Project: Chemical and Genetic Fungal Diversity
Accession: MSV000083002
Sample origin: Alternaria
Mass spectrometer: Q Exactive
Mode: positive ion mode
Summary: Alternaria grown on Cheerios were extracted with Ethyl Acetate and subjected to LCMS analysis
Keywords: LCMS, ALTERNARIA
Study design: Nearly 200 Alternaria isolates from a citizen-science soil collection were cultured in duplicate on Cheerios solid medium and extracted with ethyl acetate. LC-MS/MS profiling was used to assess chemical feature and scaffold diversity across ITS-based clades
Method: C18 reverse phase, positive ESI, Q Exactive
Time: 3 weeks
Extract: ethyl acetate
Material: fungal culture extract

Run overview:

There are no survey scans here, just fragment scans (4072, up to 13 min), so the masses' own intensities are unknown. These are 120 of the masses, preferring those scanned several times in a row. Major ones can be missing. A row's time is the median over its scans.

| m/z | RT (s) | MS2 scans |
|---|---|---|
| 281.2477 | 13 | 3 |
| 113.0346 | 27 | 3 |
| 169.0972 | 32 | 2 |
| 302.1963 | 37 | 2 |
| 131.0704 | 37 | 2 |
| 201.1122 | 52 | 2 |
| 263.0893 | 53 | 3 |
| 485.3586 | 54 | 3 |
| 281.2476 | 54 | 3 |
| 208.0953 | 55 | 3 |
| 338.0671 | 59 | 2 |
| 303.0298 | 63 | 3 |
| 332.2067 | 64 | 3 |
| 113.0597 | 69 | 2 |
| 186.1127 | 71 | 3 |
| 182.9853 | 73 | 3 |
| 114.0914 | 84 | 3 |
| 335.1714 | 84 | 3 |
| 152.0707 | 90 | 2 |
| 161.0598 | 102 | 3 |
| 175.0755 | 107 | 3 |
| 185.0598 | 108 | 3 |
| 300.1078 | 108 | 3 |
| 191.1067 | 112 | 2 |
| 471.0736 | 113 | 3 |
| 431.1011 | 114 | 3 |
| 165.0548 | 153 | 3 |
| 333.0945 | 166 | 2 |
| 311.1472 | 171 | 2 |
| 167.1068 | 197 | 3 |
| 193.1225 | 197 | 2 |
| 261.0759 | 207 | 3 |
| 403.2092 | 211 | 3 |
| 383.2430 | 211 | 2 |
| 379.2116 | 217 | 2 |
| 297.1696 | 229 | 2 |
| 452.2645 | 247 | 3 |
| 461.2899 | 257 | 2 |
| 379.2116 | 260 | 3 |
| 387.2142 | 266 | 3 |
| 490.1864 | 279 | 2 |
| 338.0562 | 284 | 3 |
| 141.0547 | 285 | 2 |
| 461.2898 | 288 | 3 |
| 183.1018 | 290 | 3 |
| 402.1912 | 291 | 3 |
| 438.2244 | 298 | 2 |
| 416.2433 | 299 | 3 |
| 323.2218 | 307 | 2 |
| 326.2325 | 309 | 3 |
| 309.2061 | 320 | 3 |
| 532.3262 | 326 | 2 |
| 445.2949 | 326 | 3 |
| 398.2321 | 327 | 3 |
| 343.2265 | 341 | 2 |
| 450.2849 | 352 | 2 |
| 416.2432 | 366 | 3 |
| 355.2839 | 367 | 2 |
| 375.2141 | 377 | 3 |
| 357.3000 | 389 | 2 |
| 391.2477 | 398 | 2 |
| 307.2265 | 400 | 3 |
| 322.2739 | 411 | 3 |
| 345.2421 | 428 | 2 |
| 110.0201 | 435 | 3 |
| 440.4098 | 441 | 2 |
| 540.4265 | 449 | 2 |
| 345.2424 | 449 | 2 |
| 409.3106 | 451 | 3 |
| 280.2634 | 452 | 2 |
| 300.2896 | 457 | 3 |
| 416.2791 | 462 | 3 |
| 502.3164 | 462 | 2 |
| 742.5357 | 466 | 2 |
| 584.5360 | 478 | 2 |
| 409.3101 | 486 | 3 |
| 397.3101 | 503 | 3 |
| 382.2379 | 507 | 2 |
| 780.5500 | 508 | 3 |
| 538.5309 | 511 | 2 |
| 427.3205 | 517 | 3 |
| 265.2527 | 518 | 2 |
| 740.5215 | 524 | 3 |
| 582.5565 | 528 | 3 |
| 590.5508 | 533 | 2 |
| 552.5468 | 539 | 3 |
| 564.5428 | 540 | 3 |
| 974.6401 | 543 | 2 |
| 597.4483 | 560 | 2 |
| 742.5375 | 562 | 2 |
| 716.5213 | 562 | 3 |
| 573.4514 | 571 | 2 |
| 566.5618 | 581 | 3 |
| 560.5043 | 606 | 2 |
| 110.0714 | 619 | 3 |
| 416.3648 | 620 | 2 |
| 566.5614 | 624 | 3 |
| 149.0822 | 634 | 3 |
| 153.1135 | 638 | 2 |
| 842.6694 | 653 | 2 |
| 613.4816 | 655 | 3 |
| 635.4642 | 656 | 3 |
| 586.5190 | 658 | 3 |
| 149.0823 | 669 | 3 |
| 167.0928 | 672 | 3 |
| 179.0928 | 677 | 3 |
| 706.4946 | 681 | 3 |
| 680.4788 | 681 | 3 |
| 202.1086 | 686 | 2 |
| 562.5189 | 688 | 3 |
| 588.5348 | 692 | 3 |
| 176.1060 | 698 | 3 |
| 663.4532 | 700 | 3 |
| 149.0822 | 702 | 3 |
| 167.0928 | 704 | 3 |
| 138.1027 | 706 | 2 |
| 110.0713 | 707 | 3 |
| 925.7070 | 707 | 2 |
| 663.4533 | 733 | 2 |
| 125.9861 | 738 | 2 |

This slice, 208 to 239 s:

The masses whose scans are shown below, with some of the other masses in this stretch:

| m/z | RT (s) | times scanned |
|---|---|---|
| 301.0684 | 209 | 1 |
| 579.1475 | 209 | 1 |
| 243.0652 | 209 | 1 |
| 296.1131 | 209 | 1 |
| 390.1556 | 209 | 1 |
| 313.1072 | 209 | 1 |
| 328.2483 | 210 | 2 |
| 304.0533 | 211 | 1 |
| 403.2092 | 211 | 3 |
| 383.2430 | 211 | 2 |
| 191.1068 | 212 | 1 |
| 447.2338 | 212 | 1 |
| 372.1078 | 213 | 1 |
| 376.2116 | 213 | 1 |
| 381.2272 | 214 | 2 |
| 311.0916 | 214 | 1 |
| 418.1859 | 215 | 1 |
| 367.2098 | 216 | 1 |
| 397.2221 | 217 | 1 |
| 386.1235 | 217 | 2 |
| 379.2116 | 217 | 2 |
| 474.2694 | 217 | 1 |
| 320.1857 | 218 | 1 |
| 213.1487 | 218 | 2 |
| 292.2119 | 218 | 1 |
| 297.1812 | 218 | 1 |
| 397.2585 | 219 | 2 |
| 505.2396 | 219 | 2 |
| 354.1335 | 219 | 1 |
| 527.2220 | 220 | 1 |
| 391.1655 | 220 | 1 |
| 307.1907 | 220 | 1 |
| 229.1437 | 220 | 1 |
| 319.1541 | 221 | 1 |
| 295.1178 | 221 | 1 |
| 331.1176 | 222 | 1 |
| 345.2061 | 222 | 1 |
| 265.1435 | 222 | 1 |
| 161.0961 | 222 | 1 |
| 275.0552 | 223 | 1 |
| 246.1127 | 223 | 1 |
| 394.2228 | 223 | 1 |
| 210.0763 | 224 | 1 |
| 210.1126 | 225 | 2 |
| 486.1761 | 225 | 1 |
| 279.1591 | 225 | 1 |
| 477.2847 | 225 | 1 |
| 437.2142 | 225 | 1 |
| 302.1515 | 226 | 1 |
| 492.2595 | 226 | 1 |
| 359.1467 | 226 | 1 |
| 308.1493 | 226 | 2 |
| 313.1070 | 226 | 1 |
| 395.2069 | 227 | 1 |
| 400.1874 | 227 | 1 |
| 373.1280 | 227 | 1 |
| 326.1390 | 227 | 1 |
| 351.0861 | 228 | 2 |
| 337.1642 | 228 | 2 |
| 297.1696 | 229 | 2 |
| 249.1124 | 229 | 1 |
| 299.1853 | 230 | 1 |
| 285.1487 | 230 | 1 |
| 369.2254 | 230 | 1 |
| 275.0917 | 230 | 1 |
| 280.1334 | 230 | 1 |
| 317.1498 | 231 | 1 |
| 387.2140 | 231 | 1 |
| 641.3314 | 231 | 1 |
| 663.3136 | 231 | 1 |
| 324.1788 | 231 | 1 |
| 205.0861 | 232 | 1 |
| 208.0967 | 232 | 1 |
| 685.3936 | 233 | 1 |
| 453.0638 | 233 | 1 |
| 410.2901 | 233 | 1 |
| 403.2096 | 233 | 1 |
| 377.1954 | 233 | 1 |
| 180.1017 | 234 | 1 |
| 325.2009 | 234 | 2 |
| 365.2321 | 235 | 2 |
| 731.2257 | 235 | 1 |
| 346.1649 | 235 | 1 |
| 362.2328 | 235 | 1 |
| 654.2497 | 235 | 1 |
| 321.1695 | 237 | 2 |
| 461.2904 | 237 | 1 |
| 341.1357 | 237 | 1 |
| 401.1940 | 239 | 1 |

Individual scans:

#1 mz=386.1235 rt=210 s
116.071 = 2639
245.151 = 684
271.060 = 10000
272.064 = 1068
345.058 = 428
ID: By mass alone: 116.071 C5H10NO2+. Tentative formulas, best first: C20H20NO7+, score 0.90.

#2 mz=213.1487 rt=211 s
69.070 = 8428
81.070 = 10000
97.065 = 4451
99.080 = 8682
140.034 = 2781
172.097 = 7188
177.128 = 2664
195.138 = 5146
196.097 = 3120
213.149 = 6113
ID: Ion formula C12H21O3+; adduct and structure open.

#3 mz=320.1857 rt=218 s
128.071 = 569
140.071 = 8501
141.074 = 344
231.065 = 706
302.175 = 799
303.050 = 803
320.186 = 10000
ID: Ion formula C18H26NO4+; adduct and structure open.

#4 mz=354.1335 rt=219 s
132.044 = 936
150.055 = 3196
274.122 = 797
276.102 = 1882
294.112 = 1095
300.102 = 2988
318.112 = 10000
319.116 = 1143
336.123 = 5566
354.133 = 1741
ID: Fragments: 336.123 C20H18NO4+, 318.112 C20H16NO3+, 300.102 C20H14NO2+, 294.112 C18H16NO3+, 276.102 C18H14NO2+, 150.055 C8H8NO2+. Tentative composition C20H20NO5+.

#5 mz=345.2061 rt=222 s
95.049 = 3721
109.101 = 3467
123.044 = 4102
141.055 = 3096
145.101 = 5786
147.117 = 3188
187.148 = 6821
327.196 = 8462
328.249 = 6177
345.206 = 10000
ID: Ion formula C21H29O4+; adduct and structure open.

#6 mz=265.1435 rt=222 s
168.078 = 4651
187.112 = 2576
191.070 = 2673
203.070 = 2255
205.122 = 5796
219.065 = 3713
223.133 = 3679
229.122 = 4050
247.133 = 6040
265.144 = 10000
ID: Assigned ions: 247.133 C15H19O3+, 205.122 C13H17O2+. Ion formula C15H21O4+; adduct and structure open.

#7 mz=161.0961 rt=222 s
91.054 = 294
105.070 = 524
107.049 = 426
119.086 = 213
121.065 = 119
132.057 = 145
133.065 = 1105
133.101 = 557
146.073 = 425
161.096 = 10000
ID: Fragments: 133.101 C10H13+, 133.065 C9H9O+, 105.070 C8H9+. Ion formula C11H13O+; adduct and structure open.

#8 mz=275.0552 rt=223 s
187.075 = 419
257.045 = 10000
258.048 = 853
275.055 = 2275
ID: Tentative composition C14H11O6+.

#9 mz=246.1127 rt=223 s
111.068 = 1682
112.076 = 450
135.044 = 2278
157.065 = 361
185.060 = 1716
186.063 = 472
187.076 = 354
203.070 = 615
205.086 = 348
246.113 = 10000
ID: Fragment formulas: 185.060 C12H9O2+, 135.044 C8H7O2+. Ion formula C14H16NO3+; adduct and structure open.

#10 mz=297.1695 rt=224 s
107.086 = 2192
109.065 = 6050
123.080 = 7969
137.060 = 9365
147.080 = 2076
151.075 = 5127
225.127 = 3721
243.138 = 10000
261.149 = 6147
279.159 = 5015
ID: Ion formula C16H25O5+; adduct and structure open.

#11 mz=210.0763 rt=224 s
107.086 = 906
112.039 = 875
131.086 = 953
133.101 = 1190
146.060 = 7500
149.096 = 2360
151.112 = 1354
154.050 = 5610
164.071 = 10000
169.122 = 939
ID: C10H12NO4+; most likely C10H11NO4 as [M+H]+. No structure assigned.

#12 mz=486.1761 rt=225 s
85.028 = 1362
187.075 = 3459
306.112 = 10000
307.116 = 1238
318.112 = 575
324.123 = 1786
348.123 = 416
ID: Assigned product ions: 306.112 C19H16NO3+, 187.075 C12H11O2+. C25H28NO9+; most likely C25H27NO9 as [M+H]+. No structure assigned.

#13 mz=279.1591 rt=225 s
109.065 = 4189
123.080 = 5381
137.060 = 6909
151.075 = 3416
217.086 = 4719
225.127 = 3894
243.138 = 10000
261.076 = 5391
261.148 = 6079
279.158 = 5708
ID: Ion formula C16H23O4+; adduct and structure open.

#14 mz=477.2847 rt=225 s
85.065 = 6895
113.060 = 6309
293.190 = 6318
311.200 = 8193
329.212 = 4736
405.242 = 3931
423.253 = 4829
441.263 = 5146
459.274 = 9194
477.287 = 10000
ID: Ion formula C27H41O7+; adduct and structure open.

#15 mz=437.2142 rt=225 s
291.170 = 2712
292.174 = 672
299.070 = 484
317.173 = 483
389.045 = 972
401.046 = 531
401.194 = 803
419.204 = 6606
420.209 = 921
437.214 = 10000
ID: Assigned ions: 419.204 C21H32NaO7+, 317.173 C17H26NaO4+. C21H34NaO8+; most likely C21H34O8 as [M+Na]+. No structure assigned.

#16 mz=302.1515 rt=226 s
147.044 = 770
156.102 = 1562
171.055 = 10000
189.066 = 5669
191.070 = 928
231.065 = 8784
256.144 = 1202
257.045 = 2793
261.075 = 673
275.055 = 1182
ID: Assigned ions: 256.144 C15H18N3O+, 189.066 C10H9N2O2+, 171.055 C10H7N2O+, 156.102 C8H14NO2+. C16H20N3O3+; most likely C16H19N3O3 as [M+H]+. No structure assigned.

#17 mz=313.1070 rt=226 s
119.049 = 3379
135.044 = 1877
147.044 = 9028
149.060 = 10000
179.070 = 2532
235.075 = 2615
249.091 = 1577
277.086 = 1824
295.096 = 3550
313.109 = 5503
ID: Assigned ions: 149.060 C9H9O2+, 147.044 C9H7O2+. Ion formula C18H17O5+; adduct and structure open.

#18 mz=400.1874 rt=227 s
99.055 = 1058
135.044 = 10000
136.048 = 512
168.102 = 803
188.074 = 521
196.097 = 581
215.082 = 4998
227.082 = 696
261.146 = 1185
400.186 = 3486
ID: By mass alone: 168.102 C9H14NO2+, 99.055 C4H7N2O+. Tentative formulas, best first: C21H26N3O5+, score 0.17.

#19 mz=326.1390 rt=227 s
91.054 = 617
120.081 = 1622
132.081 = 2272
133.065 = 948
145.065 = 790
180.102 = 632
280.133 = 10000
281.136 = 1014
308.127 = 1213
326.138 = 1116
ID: C19H20NO4+; most likely C19H19NO4 as [M+H]+. No structure assigned.

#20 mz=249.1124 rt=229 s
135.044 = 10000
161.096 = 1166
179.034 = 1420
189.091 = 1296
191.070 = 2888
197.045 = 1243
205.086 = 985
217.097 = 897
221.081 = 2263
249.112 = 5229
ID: Ion formula C14H17O4+; adduct and structure open.

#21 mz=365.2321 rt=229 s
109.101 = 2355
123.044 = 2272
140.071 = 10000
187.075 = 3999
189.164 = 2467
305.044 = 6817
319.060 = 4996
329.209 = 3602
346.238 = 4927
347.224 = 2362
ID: Peaks explained: 189.164 C14H21+, 187.075 C12H11O2+, 123.044 C7H7O2+, 109.101 C8H13+. C21H33O5+; most likely C21H32O5 as [M+H]+. No structure assigned.

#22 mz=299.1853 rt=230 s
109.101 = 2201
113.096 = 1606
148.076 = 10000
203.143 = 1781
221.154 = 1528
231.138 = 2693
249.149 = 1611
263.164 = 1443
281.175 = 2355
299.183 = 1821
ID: Mass differences fit H2O to 281.175, 2 H2O to 263.164. Fragment formulas: 281.175 C16H25O4+, 231.138 C15H19O2+, 109.101 C8H13+. Tentative composition C16H27O5+.

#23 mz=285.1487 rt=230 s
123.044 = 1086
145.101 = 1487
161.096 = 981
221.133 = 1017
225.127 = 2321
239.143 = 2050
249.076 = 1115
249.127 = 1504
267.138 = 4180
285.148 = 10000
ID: Assigned product ions: 267.138 C18H19O2+, 249.127 C18H17O+, 239.143 C17H19O+, 225.127 C16H17O+. Ion formula C18H21O3+; adduct and structure open.

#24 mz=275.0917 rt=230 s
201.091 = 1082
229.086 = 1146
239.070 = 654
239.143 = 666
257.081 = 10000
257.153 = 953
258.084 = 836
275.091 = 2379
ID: Ion formula C15H15O5+; adduct and structure open.

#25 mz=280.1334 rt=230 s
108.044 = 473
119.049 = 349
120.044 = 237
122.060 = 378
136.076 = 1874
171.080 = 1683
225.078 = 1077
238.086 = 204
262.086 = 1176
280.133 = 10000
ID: Mass differences fit C3H6 to 238.086. Tentative composition C18H18NO2+.

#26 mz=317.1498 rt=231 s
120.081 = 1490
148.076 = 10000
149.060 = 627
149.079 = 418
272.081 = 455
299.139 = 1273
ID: Assigned product ions: 299.139 C17H19N2O3+, 149.060 C9H9O2+, 148.076 C9H10NO+, 120.081 C8H10N+. Tentative composition C17H21N2O4+.

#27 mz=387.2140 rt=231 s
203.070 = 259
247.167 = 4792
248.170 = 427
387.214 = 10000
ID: C21H32NaO5+; most likely C21H32O5 as [M+Na]+. No structure assigned.
Ranked candidates for C21H32O5 [M+Na]+:
- Talarolutin B, CC1CC(=O)C2=C(O1)OC1(C)CCC3C(C)(C)C(O)CC(O)C3(C)C1C2, p=0.22
- Tricycloalternarene 6a, CC(CCC(O)C(C)(C)O)C1=CCC2(C)OC3=C(CC12)C(=O)CCC3O, p=0.11
- Tricycloalternarene E, CC(CO)CCCC(C)C1=CCC2(C)OC3=C(CC12O)C(=O)C(O)CC3, p=0.11
- Tricycloalternarene 6b, CC(CCC(O)C(C)(C)O)C1=CCC2(C)OC3=C(CC12)C(=O)C(O)CC3, p=0.08
- other, p=0.48

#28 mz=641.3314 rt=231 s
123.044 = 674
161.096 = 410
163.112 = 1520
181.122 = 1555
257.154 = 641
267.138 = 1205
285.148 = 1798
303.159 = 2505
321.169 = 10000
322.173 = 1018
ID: Ion formula C36H49O10+; adduct and structure open.

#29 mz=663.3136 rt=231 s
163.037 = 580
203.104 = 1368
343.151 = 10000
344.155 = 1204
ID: Ion formula C36H48NaO10+; adduct and structure open.

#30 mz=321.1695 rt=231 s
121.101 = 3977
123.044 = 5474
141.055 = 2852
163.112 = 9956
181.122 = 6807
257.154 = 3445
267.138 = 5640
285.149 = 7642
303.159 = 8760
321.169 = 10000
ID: Fragments: 303.159 C18H23O4+, 285.149 C18H21O3+, 163.112 C11H15O+. Ion formula C18H25O5+; adduct and structure open.

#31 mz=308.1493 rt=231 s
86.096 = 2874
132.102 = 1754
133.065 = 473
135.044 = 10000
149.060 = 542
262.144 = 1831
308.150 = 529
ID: C16H22NO5+; most likely C16H21NO5 as [M+H]+. No structure assigned. Class: Carboxylic acids and derivatives.

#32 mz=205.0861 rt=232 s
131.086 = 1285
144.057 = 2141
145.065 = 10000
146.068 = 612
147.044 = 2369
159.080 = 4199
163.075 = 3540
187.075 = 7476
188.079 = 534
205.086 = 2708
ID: Ion formula C12H13O3+; adduct and structure open.

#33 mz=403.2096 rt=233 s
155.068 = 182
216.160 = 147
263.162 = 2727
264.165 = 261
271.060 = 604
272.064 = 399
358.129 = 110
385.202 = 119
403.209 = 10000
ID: C21H32NaO6+; most likely C21H32O6 as [M+Na]+. No structure assigned. This scan alone may not settle the call.

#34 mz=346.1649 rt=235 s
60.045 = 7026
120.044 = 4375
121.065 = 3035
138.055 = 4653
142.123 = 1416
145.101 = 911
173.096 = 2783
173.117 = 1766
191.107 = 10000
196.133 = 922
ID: Fragment formulas: 191.107 C12H15O2+, 138.055 C7H8NO2+, 120.044 C7H6NO+, 60.045 C2H6NO+. Ion formula C19H24NO5+; adduct and structure open.

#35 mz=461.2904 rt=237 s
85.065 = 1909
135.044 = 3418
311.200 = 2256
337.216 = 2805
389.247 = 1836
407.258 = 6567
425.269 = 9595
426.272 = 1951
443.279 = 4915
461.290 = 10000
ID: Mass differences fit H2O to 443.279, 2 H2O to 425.269, 3 H2O to 407.258. Assigned ions: 443.279 C27H39O5+, 425.269 C27H37O4+, 407.258 C27H35O3+, 311.200 C21H27O2+, 135.044 C8H7O2+, 85.065 C5H9O+. C27H41O6+; most likely C27H40O6 as [M+H]+. No structure assigned.

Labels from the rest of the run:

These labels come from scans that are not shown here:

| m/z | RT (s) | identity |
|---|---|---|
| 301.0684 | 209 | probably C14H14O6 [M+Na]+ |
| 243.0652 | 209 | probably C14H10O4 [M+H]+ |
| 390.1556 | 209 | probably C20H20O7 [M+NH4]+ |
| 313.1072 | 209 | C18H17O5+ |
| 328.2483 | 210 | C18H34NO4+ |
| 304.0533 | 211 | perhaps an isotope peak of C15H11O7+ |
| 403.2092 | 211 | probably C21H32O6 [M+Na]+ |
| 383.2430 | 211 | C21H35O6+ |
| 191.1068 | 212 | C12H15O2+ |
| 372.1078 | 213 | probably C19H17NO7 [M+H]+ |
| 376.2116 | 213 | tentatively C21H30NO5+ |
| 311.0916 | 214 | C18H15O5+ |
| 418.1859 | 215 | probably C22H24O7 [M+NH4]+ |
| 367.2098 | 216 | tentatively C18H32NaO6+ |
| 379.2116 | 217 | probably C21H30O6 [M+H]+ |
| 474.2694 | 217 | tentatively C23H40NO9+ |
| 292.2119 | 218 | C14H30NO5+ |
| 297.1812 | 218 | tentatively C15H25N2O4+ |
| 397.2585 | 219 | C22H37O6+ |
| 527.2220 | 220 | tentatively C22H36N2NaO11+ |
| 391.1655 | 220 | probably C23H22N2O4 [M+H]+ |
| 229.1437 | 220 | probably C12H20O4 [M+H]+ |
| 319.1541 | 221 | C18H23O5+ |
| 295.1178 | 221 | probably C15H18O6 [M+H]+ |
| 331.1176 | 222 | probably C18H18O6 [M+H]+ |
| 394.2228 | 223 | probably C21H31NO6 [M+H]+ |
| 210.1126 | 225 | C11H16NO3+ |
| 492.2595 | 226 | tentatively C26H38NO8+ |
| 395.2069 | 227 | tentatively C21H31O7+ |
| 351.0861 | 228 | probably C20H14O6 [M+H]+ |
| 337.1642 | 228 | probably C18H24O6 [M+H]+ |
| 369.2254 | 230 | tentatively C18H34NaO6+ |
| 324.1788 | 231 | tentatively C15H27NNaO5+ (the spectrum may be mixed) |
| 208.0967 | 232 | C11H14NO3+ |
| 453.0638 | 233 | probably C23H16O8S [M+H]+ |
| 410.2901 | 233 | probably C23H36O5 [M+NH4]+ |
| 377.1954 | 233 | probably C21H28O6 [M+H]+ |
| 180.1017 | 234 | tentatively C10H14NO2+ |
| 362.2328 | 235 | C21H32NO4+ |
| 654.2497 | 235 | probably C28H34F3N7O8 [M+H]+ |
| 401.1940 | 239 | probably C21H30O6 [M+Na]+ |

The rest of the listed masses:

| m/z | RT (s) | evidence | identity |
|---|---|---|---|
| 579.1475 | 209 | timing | probably [2M+Na]+ of the molecule that gives 301.0684 (C14H14O6) |
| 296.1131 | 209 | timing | probably [M+NH4]+ of the molecule that gives 301.0684 (C14H14O6) |
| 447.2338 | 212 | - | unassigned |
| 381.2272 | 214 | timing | probably [M+H]+ of the molecule that gives 403.2092 (C21H32O6) |
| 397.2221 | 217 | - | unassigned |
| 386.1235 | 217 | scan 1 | unassigned |
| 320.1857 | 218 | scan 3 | C18H26NO4+ |
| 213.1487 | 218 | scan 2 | C12H21O3+ |
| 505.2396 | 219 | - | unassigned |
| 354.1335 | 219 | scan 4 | tentatively C20H20NO5+ |
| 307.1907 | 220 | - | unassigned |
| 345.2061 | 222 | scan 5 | C21H29O4+ |
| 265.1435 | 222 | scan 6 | C15H21O4+ |
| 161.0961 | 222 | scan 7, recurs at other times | C11H13O+ (perhaps background, or a peak's tail) |
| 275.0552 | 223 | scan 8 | tentatively C14H11O6+ |
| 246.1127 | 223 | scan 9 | C14H16NO3+ |
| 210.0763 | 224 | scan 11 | probably C10H11NO4 [M+H]+ |
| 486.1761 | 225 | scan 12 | probably C25H27NO9 [M+H]+ |
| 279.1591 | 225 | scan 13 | C16H23O4+ |
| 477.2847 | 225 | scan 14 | C27H41O7+ |
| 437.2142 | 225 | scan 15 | probably C21H34O8 [M+Na]+ |
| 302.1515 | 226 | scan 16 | probably C16H19N3O3 [M+H]+ |
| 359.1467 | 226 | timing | probably [M+Na]+ of the molecule that gives 337.1642 (C18H24O6) |
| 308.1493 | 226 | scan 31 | probably C16H21NO5 [M+H]+ |
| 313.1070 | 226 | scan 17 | C18H17O5+ |
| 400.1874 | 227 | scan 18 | unassigned |
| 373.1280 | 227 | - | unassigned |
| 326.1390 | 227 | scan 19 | probably C19H19NO4 [M+H]+ |
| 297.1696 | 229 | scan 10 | C16H25O5+ |
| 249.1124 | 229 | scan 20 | C14H17O4+ |
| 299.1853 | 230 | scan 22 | tentatively C16H27O5+ |
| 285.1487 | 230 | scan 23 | C18H21O3+ |
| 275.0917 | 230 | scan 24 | C15H15O5+ |
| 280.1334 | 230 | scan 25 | tentatively C18H18NO2+ |
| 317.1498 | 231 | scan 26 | tentatively C17H21N2O4+ |
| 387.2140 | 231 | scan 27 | probably C21H32O5 [M+Na]+ |
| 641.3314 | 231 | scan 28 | C36H49O10+ |
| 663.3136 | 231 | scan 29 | C36H48NaO10+ |
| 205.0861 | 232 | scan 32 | C12H13O3+ |
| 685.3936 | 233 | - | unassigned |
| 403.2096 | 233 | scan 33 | probably C21H32O6 [M+Na]+ |
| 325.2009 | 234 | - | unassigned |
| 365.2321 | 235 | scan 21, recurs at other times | probably C21H32O5 [M+H]+ (perhaps background, or a peak's tail) |
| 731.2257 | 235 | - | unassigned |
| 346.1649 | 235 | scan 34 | C19H24NO5+ |
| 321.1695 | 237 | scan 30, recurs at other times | C18H25O5+ (perhaps background, or a peak's tail) |
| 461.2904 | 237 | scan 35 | probably C27H40O6 [M+H]+ |
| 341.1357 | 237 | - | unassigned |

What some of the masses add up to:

- At 209 s, 3 masses probably come from one molecule, C14H14O6: 301.0684 [M+Na]+, 296.1131 [M+NH4]+ and 579.1475 [2M+Na]+.
- At 211 s, 2 masses probably come from one molecule, C21H32O6: 403.2092 [M+Na]+ and 381.2272 [M+H]+.
- At 228 s, 2 masses probably come from one molecule, C18H24O6: 337.1642 [M+H]+ and 359.1467 [M+Na]+.